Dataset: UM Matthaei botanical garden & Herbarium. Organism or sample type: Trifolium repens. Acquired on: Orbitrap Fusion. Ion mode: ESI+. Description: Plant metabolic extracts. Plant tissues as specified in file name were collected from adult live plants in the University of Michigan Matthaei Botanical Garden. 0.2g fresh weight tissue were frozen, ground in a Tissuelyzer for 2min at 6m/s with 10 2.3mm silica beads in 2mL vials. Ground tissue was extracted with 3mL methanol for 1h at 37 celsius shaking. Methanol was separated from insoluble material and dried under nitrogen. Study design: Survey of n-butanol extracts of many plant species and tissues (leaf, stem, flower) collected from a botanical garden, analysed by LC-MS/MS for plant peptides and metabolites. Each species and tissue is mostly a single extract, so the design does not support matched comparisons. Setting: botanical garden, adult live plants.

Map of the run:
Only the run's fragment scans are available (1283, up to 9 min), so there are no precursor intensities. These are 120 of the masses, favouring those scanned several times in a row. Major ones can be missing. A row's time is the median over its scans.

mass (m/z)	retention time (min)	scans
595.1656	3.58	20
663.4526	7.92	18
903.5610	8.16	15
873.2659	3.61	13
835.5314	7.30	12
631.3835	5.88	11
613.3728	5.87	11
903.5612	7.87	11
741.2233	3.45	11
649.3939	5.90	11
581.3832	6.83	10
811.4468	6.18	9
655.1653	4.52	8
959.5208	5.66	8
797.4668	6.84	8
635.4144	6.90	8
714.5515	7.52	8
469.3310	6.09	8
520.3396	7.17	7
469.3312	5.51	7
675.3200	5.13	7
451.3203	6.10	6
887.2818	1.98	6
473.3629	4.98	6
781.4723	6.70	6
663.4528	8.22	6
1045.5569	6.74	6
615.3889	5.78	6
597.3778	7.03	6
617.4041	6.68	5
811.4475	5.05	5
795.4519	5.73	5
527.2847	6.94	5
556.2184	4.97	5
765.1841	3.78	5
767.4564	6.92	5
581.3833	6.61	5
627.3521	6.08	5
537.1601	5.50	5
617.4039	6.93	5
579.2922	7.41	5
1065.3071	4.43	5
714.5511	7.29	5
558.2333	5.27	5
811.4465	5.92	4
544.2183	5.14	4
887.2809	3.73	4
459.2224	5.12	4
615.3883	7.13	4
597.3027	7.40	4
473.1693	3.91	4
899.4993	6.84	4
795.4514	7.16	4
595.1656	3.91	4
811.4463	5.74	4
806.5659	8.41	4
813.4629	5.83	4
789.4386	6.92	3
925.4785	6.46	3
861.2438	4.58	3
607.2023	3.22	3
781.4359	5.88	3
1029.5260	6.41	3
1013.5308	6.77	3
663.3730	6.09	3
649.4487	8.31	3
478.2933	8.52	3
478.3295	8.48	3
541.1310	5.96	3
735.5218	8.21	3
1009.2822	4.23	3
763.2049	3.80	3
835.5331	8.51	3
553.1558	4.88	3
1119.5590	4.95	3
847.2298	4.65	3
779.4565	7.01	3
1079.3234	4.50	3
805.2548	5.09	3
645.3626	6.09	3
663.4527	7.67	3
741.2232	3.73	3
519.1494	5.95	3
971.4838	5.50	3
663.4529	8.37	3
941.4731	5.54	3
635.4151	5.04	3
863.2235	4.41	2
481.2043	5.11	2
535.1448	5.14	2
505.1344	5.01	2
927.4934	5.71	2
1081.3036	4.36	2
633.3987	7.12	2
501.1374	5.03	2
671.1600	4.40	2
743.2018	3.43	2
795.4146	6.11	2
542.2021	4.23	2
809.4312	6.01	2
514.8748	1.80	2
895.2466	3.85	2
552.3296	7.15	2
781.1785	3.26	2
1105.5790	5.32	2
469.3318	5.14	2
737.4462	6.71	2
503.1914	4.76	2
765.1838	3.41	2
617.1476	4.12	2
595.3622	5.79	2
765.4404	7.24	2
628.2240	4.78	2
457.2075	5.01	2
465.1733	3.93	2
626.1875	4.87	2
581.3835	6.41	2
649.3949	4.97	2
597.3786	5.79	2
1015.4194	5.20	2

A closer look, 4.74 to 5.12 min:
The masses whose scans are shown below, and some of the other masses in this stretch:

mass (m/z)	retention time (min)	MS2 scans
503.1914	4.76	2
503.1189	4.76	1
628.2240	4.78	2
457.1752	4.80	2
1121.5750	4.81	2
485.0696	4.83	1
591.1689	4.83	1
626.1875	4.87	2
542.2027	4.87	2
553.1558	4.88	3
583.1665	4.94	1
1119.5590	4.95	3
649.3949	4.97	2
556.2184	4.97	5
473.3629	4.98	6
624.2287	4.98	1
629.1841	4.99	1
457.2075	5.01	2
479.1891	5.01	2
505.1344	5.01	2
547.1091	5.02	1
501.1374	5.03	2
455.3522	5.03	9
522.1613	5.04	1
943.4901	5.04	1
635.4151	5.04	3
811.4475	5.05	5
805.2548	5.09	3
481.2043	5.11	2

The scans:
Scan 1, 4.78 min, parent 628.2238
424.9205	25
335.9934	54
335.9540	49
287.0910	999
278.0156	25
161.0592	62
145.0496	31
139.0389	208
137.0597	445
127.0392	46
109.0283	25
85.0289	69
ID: Likely formula C28H34O15 ([M+NH4]+, ion C28H38NO15+). (p = 0.98).
Ranked candidates for C28H34O15 [M+NH4]+:
  12% COc1ccc2c(c1)OC1c3ccc(OC4OC(CO)C(O)C(O)C4O)c(OC4OC(CO)C(O)C(O)C4O)c3OCC21
  88% other
Peak formulas, by exact mass:
  m/z 287.0910 C16H15O5+
  m/z 161.0592 C10H9O2+
  m/z 139.0389 C7H7O3+
  m/z 137.0597 C8H9O2+
  m/z 127.0392 C6H7O3+
  m/z 85.0289 C4H5O2+

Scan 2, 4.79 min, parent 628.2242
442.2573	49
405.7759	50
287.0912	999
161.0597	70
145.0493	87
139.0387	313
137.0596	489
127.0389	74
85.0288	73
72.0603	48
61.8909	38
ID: Likely formula C28H34O15 ([M+NH4]+, ion C28H38NO15+). (p = 0.98).
Ranked candidates for C28H34O15 [M+NH4]+:
  12% COc1ccc2c(c1)OC1c3ccc(OC4OC(CO)C(O)C(O)C4O)c(OC4OC(CO)C(O)C(O)C4O)c3OCC21
  88% other
Peak formulas, by exact mass:
  m/z 287.0912 C16H15O5+
  m/z 161.0597 C10H9O2+
  m/z 145.0493 C6H9O4+
  m/z 139.0387 C7H7O3+
  m/z 137.0596 C8H9O2+
  m/z 127.0389 C6H7O3+
  m/z 85.0288 C4H5O2+

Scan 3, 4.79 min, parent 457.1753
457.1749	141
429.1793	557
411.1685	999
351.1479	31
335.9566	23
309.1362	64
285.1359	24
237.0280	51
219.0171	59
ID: Losses from the precursor: CO to 429.1793. Candidate ion formulas, none certain: C19H29N4O7S+ 0.14. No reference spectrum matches.

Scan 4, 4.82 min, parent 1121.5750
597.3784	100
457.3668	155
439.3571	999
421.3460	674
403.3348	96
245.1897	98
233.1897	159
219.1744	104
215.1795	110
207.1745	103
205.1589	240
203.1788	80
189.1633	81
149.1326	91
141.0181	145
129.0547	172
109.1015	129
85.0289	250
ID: Tentatively CC1OC(OC2C(OC3C(OC4CCC5(C)C(CCC6(C)C5CC=C5C7CC(C)(C)C(O)C(OC8OC(CO)C(O)C(O)C8O)C7(C)CCC56C)C4(C)CO)OC(C(=O)O)C(O)C3O)OC(CO)C(O)C2O)C(O)C(O)C1O or a related isomer (C54H88O24, [M+H]+). (p = 0.52). Likely class: Prenol lipids.
Peak formulas, by exact mass:
  m/z 457.3668 C30H49O3+
  m/z 439.3571 C30H47O2+
  m/z 421.3460 C30H45O+
  m/z 403.3348 C30H43+
  m/z 245.1897 C17H25O+
  m/z 233.1897 C16H25O+
  m/z 219.1744 C15H23O+
  m/z 215.1795 C16H23+
  m/z 207.1745 C14H23O+
  m/z 205.1589 C14H21O+
  m/z 203.1788 C15H23+
  m/z 189.1633 C14H21+
  m/z 149.1326 C11H17+
  m/z 141.0181 C6H5O4+
  m/z 129.0547 C6H9O3+
  m/z 109.1015 C8H13+
  m/z 85.0289 C4H5O2+

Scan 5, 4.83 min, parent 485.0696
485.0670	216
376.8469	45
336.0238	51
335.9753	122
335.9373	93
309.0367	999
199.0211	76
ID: Best ion formula, uncertain: C21H18NaO12+. (p = 0.85).
Ranked candidates for C21H18O12 [M+Na]+:
  26% kaempferol 5-O-glucuronide, O=C(O)C1OC(Oc2cc(O)cc3oc(-c4ccc(O)cc4)c(O)c(=O)c23)C(O)C(O)C1O
  6% O=C(O)C1OC(Oc2c(-c3ccc(O)c(O)c3)oc3cccc(O)c3c2=O)C(O)C(O)C1O
  68% other
Peak formulas, by exact mass:
  m/z 485.0670 precursor
  m/z 309.0367 C15H10NaO6+
  m/z 199.0211 C6H8NaO6+

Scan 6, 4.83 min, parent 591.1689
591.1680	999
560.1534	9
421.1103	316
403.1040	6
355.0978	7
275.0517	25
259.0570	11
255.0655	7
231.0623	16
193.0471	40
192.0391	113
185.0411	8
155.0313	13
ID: Likely formula C26H32O14 ([M+Na]+, ion C26H32NaO14+). (p = 0.98). Likely class: Organooxygen compounds.
Peak formulas, by exact mass:
  m/z 591.1680 precursor
  m/z 421.1103 C18H22NaO10+
  m/z 275.0517 C12H12NaO6+
  m/z 231.0623 C11H12NaO4+
  m/z 193.0471 C8H10NaO4+
  m/z 192.0391 C8H9NaO4+•
  m/z 155.0313 C5H8NaO4+

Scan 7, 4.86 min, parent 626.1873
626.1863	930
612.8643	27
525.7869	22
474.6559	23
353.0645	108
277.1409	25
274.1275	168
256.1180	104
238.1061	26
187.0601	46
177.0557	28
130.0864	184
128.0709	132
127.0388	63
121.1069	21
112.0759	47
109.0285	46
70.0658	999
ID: Candidate ion formulas, none certain: C31H32NO13+ 0.63. If C31H32NO13+: peaks explained: 353.0645 C19H13O7+, 274.1275 C12H20NO6+, 256.1180 C12H18NO5+, 187.0601 C8H11O5+, 130.0864 C6H12NO2+, 128.0709 C6H10NO2+, 127.0388 C6H7O3+, 112.0759 C6H10NO+, 109.0285 C6H5O2+, 70.0658 C4H8N+. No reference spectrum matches.

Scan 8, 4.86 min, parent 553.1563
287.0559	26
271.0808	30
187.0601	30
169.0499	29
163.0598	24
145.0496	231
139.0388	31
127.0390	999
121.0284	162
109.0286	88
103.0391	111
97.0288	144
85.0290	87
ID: The ion is C25H29O14+. (p = 1.00).
Peak formulas, by exact mass:
  m/z 145.0496 C6H9O4+
  m/z 127.0390 C6H7O3+
  m/z 121.0284 C7H5O2+
  m/z 109.0286 C6H5O2+
  m/z 103.0391 C4H7O3+
  m/z 97.0288 C5H5O2+
  m/z 85.0290 C4H5O2+

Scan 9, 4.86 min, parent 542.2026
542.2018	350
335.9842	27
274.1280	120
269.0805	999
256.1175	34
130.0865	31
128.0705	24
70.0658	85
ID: The ion is C28H32NO10+. (p = 0.99).
Peak formulas, by exact mass:
  m/z 542.2018 precursor
  m/z 274.1280 C12H20NO6+
  m/z 269.0805 C16H13O4+
  m/z 70.0658 C4H8N+

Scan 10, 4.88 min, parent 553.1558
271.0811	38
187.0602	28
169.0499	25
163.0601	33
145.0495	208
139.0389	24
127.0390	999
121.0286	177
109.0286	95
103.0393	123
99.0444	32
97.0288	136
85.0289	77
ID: The ion is C25H29O14+. (p = 1.00).
Peak formulas, by exact mass:
  m/z 145.0495 C6H9O4+
  m/z 127.0390 C6H7O3+
  m/z 121.0286 C7H5O2+
  m/z 109.0286 C6H5O2+
  m/z 103.0393 C4H7O3+
  m/z 97.0288 C5H5O2+
  m/z 85.0289 C4H5O2+

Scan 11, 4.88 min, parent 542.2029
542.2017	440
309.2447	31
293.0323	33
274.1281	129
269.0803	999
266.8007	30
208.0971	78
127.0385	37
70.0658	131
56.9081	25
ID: Likely formula C28H31NO10 ([M+H]+, ion C28H32NO10+). (p = 0.91). Likely class: Isoflavonoids.
Peak formulas, by exact mass:
  m/z 542.2017 precursor
  m/z 274.1281 C12H20NO6+
  m/z 269.0803 C16H13O4+
  m/z 208.0971 C11H14NO3+
  m/z 70.0658 C4H8N+

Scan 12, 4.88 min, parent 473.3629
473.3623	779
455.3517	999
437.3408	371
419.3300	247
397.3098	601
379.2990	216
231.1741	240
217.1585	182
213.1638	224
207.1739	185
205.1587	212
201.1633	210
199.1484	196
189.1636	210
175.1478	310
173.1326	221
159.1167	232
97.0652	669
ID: The ion is C30H49O4+. (p = 1.00).
Peak formulas, by exact mass:
  m/z 473.3623 precursor
  m/z 455.3517 C30H47O3+ loss of H2O
  m/z 437.3408 C30H45O2+ loss of 2 H2O
  m/z 419.3300 C30H43O+ loss of 3 H2O
  m/z 397.3098 C27H41O2+ loss of C3H8O2
  m/z 379.2990 C27H39O+
  m/z 231.1741 C16H23O+
  m/z 217.1585 C15H21O+
  m/z 213.1638 C16H21+
  m/z 207.1739 C14H23O+
  m/z 205.1587 C14H21O+
  m/z 201.1633 C15H21+
  m/z 199.1484 C15H19+
  m/z 189.1636 C14H21+
  m/z 175.1478 C13H19+
  m/z 173.1326 C13H17+
  m/z 159.1167 C12H15+
  m/z 97.0652 C6H9O+

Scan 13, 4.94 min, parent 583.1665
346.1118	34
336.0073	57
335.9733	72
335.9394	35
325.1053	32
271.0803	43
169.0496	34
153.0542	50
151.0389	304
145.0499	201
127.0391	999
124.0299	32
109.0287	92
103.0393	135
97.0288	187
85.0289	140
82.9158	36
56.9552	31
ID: Best ion formula, uncertain: C26H31O15+. (p = 0.57).
Peak formulas, by exact mass:
  m/z 271.0803 C12H15O7+
  m/z 153.0542 C8H9O3+
  m/z 151.0389 C8H7O3+
  m/z 145.0499 C6H9O4+
  m/z 127.0391 C6H7O3+
  m/z 109.0287 C6H5O2+
  m/z 103.0393 C4H7O3+
  m/z 97.0288 C5H5O2+
  m/z 85.0289 C4H5O2+

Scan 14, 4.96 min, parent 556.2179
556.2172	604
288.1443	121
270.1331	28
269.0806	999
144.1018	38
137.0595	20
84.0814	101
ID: Tentatively COc1ccc(-c2coc3cc(OC4OC(COC(=O)CC5CCNCC5)C(O)C(O)C4O)ccc3c2=O)cc1 or a related isomer (C29H33NO10, [M+H]+). (p = 0.55). Likely class: Isoflavonoids.
Peak formulas, by exact mass:
  m/z 556.2172 precursor
  m/z 288.1443 C13H22NO6+
  m/z 269.0806 C16H13O4+
  m/z 84.0814 C5H10N+

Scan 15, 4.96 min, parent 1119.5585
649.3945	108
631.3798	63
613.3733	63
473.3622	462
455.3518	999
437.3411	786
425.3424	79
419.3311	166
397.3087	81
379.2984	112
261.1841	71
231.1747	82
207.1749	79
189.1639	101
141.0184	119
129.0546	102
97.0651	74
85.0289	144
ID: Tentatively CC1OC(OC2C(OC3C(OC4CCC5(C)C(CCC6(C)C5CC=C5C7CC(C)(COC8OC(CO)C(O)C(O)C8O)CC(=O)C7(C)CCC56C)C4(C)CO)OC(C(=O)O)C(O)C3O)OC(CO)C(O)C2O)C(O)C(O)C1O or a related isomer (C54H86O24, [M+H]+). (p = 0.51). Likely class: Prenol lipids.
Ranked candidates for C54H86O24 [M+H]+:
  11% CC1OC(OC2C(OC3C(OC4CCC5(C)C(CCC6(C)C5CC=C5C7CC(C)(COC8OC(CO)C(O)C(O)C8O)CC(=O)C7(C)CCC56C)C4(C)CO)OC(C(=O)O)C(O)C3O)OC(CO)C(O)C2O)C(O)C(O)C1O
  89% other
Peak formulas, by exact mass:
  m/z 649.3945 C36H57O10+
  m/z 473.3622 C30H49O4+
  m/z 455.3518 C30H47O3+
  m/z 437.3411 C30H45O2+
  m/z 425.3424 C29H45O2+
  m/z 419.3311 C30H43O+
  m/z 397.3087 C27H41O2+
  m/z 379.2984 C27H39O+
  m/z 261.1841 C17H25O2+
  m/z 231.1747 C16H23O+
  m/z 207.1749 C14H23O+
  m/z 189.1639 C14H21+
  m/z 141.0184 C6H5O4+
  m/z 129.0546 C6H9O3+
  m/z 97.0651 C6H9O+
  m/z 85.0289 C4H5O2+

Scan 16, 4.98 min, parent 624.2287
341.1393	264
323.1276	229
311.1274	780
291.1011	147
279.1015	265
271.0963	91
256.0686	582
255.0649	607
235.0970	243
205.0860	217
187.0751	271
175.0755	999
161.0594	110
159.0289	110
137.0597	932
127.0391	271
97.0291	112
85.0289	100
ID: Likely formula C29H34O14 ([M+NH4]+, ion C29H38NO14+). (p = 0.96).
Ranked candidates for C29H34O14 [M+NH4]+:
  15% COc1cc(C2OCC3C(c4ccc(OC5OC(COC(=O)CC(=O)O)C(O)C(O)C5O)c(OC)c4)OCC23)ccc1O (in silico)
  85% other
Peak formulas, by exact mass:
  m/z 341.1393 C20H21O5+
  m/z 323.1276 C20H19O4+
  m/z 311.1274 C19H19O4+
  m/z 291.1011 C19H15O3+
  m/z 279.1015 C18H15O3+
  m/z 271.0963 C16H15O4+
  m/z 255.0649 C15H11O4+
  m/z 235.0970 C13H15O4+
  m/z 205.0860 C12H13O3+
  m/z 187.0751 C12H11O2+
  m/z 175.0755 C11H11O2+
  m/z 161.0594 C10H9O2+
  m/z 159.0289 C6H7O5+
  m/z 137.0597 C8H9O2+
  m/z 127.0391 C6H7O3+
  m/z 97.0291 C5H5O2+
  m/z 85.0289 C4H5O2+

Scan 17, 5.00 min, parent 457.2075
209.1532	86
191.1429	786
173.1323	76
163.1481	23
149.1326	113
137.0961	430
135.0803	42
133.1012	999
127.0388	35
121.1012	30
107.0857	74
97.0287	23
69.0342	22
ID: The ion is C22H33O10+. (p = 1.00). Likely class: Fatty Acyls.
Peak formulas, by exact mass:
  m/z 209.1532 C13H21O2+
  m/z 191.1429 C13H19O+
  m/z 173.1323 C13H17+
  m/z 149.1326 C11H17+
  m/z 137.0961 C9H13O+
  m/z 135.0803 C9H11O+
  m/z 133.1012 C10H13+
  m/z 107.0857 C8H11+

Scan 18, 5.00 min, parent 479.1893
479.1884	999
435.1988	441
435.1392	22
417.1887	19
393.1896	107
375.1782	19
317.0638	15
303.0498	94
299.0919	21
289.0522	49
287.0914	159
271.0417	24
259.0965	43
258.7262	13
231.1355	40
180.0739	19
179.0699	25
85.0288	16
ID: Likely formula C22H32O10 ([M+Na]+, ion C22H32NaO10+). (p = 0.90).
Ranked candidates for C22H32O10 [M+Na]+:
  16% CC1=CC(=O)CC(C)(C)C1C=CC(C)OC1OC(COC(=O)CC(=O)O)C(O)C(O)C1O (in silico)
  84% other
Peak formulas, by exact mass:
  m/z 479.1884 precursor
  m/z 435.1988 C21H32NaO8+ loss of CO2
  m/z 417.1887 C21H30NaO7+ loss of CH2O3
  m/z 393.1896 C19H30NaO7+ loss of C3H2O3
  m/z 375.1782 C19H28NaO6+
  m/z 289.0522 C9H14NaO9+
  m/z 271.0417 C9H12NaO8+
  m/z 259.0965 C15H15O4+
  m/z 231.1355 C13H20NaO2+
  m/z 179.0699 C10H11O3+

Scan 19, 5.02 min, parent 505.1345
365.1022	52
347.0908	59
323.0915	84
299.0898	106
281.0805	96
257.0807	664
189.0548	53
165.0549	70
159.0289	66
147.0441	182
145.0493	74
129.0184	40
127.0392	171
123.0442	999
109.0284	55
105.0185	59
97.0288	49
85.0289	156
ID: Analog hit: Maackiain-3-O-glucosyl-6''-O-malonate | O=C(O)CC(=O)OCC1OC(Oc2ccc3c(c2)OCC2c4cc5c(cc4OC32)OCO5)C(O)C(O)C1O | [M+H]+ | delta -27.9949 | -CO. Formula C24H24O12, [M+H]+. The link is tentative.
Peak formulas, by exact mass:
  m/z 365.1022 C21H17O6+
  m/z 323.0915 C19H15O5+
  m/z 281.0805 C17H13O4+
  m/z 257.0807 C15H13O4+
  m/z 189.0548 C11H9O3+
  m/z 165.0549 C9H9O3+
  m/z 159.0289 C6H7O5+
  m/z 147.0441 C9H7O2+
  m/z 145.0493 C6H9O4+
  m/z 127.0392 C6H7O3+
  m/z 123.0442 C7H7O2+
  m/z 105.0185 C3H5O4+
  m/z 85.0289 C4H5O2+

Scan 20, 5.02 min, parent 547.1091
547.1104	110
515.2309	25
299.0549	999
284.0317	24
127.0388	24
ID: Likely formula C25H22O14 ([M+H]+, ion C25H23O14+). (p = 0.89). Likely class: Isoflavonoids.
Ranked candidates for C25H22O14 [M+H]+:
  27% O=C(O)CC(=O)OCC1OC(Oc2ccc(-c3coc4cc5c(c(O)c4c3=O)OCO5)cc2)C(O)C(O)C1O
  73% other
Peak formulas, by exact mass:
  m/z 547.1104 precursor
  m/z 299.0549 C16H11O6+

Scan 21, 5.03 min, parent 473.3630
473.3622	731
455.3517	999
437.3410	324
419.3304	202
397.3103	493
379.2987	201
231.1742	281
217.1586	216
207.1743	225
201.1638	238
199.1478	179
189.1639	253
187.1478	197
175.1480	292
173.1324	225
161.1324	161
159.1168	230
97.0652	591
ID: The ion is C30H49O4+. (p = 1.00).
Peak formulas, by exact mass:
  m/z 473.3622 precursor
  m/z 455.3517 C30H47O3+ loss of H2O
  m/z 437.3410 C30H45O2+ loss of 2 H2O
  m/z 419.3304 C30H43O+ loss of 3 H2O
  m/z 397.3103 C27H41O2+ loss of C3H8O2
  m/z 379.2987 C27H39O+
  m/z 231.1742 C16H23O+
  m/z 217.1586 C15H21O+
  m/z 207.1743 C14H23O+
  m/z 201.1638 C15H21+
  m/z 199.1478 C15H19+
  m/z 189.1639 C14H21+
  m/z 187.1478 C14H19+
  m/z 175.1480 C13H19+
  m/z 173.1324 C13H17+
  m/z 161.1324 C12H17+
  m/z 159.1168 C12H15+
  m/z 97.0652 C6H9O+

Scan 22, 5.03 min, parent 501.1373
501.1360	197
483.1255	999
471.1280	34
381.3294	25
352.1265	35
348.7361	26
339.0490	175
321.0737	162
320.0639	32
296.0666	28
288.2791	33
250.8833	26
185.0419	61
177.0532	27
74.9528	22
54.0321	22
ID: Likely formula C23H26O11 ([M+Na]+, ion C23H26NaO11+). (p = 0.87).
Peak formulas, by exact mass:
  m/z 501.1360 precursor
  m/z 483.1255 C23H24NaO10+ loss of H2O
  m/z 339.0490 C16H12NaO7+
  m/z 321.0737 C17H14NaO5+
  m/z 185.0419 C6H10NaO5+

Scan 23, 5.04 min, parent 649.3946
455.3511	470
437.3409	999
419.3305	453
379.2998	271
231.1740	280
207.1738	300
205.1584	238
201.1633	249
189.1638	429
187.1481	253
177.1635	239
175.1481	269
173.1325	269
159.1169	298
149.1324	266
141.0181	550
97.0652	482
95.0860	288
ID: Tentatively CC1(C)CCC2(C(=O)O)CCC3(C)C(=CCC4C5(C)CCC(OC6OC(C(=O)O)C(O)C(O)C6O)C(C)(CO)C5CCC43C)C2C1 or a related isomer (C36H56O10, [M+H]+). (p = 0.70).
Peak formulas, by exact mass:
  m/z 455.3511 C30H47O3+
  m/z 437.3409 C30H45O2+
  m/z 419.3305 C30H43O+
  m/z 379.2998 C27H39O+
  m/z 231.1740 C16H23O+
  m/z 207.1738 C14H23O+
  m/z 205.1584 C14H21O+
  m/z 201.1633 C15H21+
  m/z 189.1638 C14H21+
  m/z 187.1481 C14H19+
  m/z 177.1635 C13H21+
  m/z 175.1481 C13H19+
  m/z 173.1325 C13H17+
  m/z 159.1169 C12H15+
  m/z 149.1324 C11H17+
  m/z 141.0181 C6H5O4+
  m/z 97.0652 C6H9O+
  m/z 95.0860 C7H11+

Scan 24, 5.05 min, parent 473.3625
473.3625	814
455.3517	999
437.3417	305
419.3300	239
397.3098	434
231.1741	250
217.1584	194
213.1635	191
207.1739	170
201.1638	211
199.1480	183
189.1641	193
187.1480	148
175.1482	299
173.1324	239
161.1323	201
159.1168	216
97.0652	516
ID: The ion is C30H49O4+. (p = 1.00).
Peak formulas, by exact mass:
  m/z 473.3625 precursor
  m/z 455.3517 C30H47O3+ loss of H2O
  m/z 437.3417 C30H45O2+ loss of 2 H2O
  m/z 419.3300 C30H43O+ loss of 3 H2O
  m/z 397.3098 C27H41O2+ loss of C3H8O2
  m/z 231.1741 C16H23O+
  m/z 217.1584 C15H21O+
  m/z 213.1635 C16H21+
  m/z 207.1739 C14H23O+
  m/z 201.1638 C15H21+
  m/z 199.1480 C15H19+
  m/z 189.1641 C14H21+
  m/z 187.1480 C14H19+
  m/z 175.1482 C13H19+
  m/z 173.1324 C13H17+
  m/z 161.1323 C12H17+
  m/z 159.1168 C12H15+
  m/z 97.0652 C6H9O+

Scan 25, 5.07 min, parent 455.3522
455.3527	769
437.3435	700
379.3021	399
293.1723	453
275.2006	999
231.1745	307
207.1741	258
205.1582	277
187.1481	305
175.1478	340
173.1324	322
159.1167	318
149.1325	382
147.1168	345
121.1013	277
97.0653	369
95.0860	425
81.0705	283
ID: The ion is C30H47O3+. May be an in-source fragment. (p = 1.00).
Peak formulas, by exact mass:
  m/z 455.3527 precursor
  m/z 437.3435 C30H45O2+ loss of H2O
  m/z 275.2006 C18H27O2+
  m/z 231.1745 C16H23O+
  m/z 207.1741 C14H23O+
  m/z 205.1582 C14H21O+
  m/z 187.1481 C14H19+
  m/z 175.1478 C13H19+
  m/z 173.1324 C13H17+
  m/z 159.1167 C12H15+
  m/z 149.1325 C11H17+
  m/z 147.1168 C11H15+
  m/z 121.1013 C9H13+
  m/z 97.0653 C6H9O+
  m/z 95.0860 C7H11+
  m/z 81.0705 C6H9+

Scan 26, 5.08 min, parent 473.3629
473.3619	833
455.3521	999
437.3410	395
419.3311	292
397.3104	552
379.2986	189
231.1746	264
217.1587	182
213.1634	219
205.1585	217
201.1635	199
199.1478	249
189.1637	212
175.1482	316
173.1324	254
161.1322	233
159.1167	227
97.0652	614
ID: The ion is C30H49O4+. (p = 1.00).
Peak formulas, by exact mass:
  m/z 473.3619 precursor
  m/z 455.3521 C30H47O3+ loss of H2O
  m/z 437.3410 C30H45O2+ loss of 2 H2O
  m/z 419.3311 C30H43O+ loss of 3 H2O
  m/z 397.3104 C27H41O2+ loss of C3H8O2
  m/z 379.2986 C27H39O+
  m/z 231.1746 C16H23O+
  m/z 217.1587 C15H21O+
  m/z 213.1634 C16H21+
  m/z 205.1585 C14H21O+
  m/z 201.1635 C15H21+
  m/z 199.1478 C15H19+
  m/z 189.1637 C14H21+
  m/z 175.1482 C13H19+
  m/z 173.1324 C13H17+
  m/z 161.1322 C12H17+
  m/z 159.1167 C12H15+
  m/z 97.0652 C6H9O+

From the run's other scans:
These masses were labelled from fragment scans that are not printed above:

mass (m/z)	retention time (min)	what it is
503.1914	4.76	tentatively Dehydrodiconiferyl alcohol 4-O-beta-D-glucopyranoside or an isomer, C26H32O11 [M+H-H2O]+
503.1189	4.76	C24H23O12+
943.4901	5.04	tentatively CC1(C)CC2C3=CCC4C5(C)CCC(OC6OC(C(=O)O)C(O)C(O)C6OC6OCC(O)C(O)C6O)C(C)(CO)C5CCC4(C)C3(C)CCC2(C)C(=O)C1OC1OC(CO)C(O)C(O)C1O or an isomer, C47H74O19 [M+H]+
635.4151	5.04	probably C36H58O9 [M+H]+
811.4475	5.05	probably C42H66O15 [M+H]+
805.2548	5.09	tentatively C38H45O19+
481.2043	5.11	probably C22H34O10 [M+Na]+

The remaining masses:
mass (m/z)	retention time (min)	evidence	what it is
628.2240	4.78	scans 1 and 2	probably C28H34O15 [M+NH4]+
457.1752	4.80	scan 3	unassigned
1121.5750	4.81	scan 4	tentatively CC1OC(OC2C(OC3C(OC4CCC5(C)C(CCC6(C)C5CC=C5C7CC(C)(C)C(O)C(OC8OC(CO)C(O)C(O)C8O)C7(C)CCC56C)C4(C)CO)OC(C(=O)O)C(O)C3O)OC(CO)C(O)C2O)C(O)C(O)C1O or an isomer, C54H88O24 [M+H]+
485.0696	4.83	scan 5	tentatively C21H18NaO12+
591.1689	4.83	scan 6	probably C26H32O14 [M+Na]+
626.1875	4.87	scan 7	unassigned
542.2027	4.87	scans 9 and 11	probably C28H31NO10 [M+H]+
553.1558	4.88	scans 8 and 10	C25H29O14+
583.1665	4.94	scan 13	tentatively C26H31O15+
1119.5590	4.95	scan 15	tentatively CC1OC(OC2C(OC3C(OC4CCC5(C)C(CCC6(C)C5CC=C5C7CC(C)(COC8OC(CO)C(O)C(O)C8O)CC(=O)C7(C)CCC56C)C4(C)CO)OC(C(=O)O)C(O)C3O)OC(CO)C(O)C2O)C(O)C(O)C1O or an isomer, C54H86O24 [M+H]+
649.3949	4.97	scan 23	tentatively CC1(C)CCC2(C(=O)O)CCC3(C)C(=CCC4C5(C)CCC(OC6OC(C(=O)O)C(O)C(O)C6O)C(C)(CO)C5CCC43C)C2C1 or an isomer, C36H56O10 [M+H]+
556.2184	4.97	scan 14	tentatively COc1ccc(-c2coc3cc(OC4OC(COC(=O)CC5CCNCC5)C(O)C(O)C4O)ccc3c2=O)cc1 or an isomer, C29H33NO10 [M+H]+
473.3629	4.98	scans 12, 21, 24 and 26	C30H49O4+
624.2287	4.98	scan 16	probably C29H34O14 [M+NH4]+
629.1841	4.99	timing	probably [M+Na]+ of the molecule that gives 624.2287 (C29H34O14)
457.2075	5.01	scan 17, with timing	probably [M+H]+ of the molecule that gives 479.1891 (C22H32O10)
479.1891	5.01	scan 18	probably C22H32O10 [M+Na]+
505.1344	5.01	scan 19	probably C24H24O12 [M+H]+
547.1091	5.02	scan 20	probably C25H22O14 [M+H]+
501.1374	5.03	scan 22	probably C23H26O11 [M+Na]+
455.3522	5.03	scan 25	C30H47O3+
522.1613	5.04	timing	probably [M+NH4]+ of the molecule that gives 505.1344 (C24H24O12)

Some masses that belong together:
- At 4.98 min, 2 masses probably come from one molecule, C29H34O14: 624.2287 [M+NH4]+ and 629.1841 [M+Na]+.
- At 5.01 min, 2 masses probably come from one molecule, C22H32O10: 479.1891 [M+Na]+ and 457.2075 [M+H]+.
- At 5.01 min, 2 masses probably come from one molecule, C24H24O12: 505.1344 [M+H]+ and 522.1613 [M+NH4]+.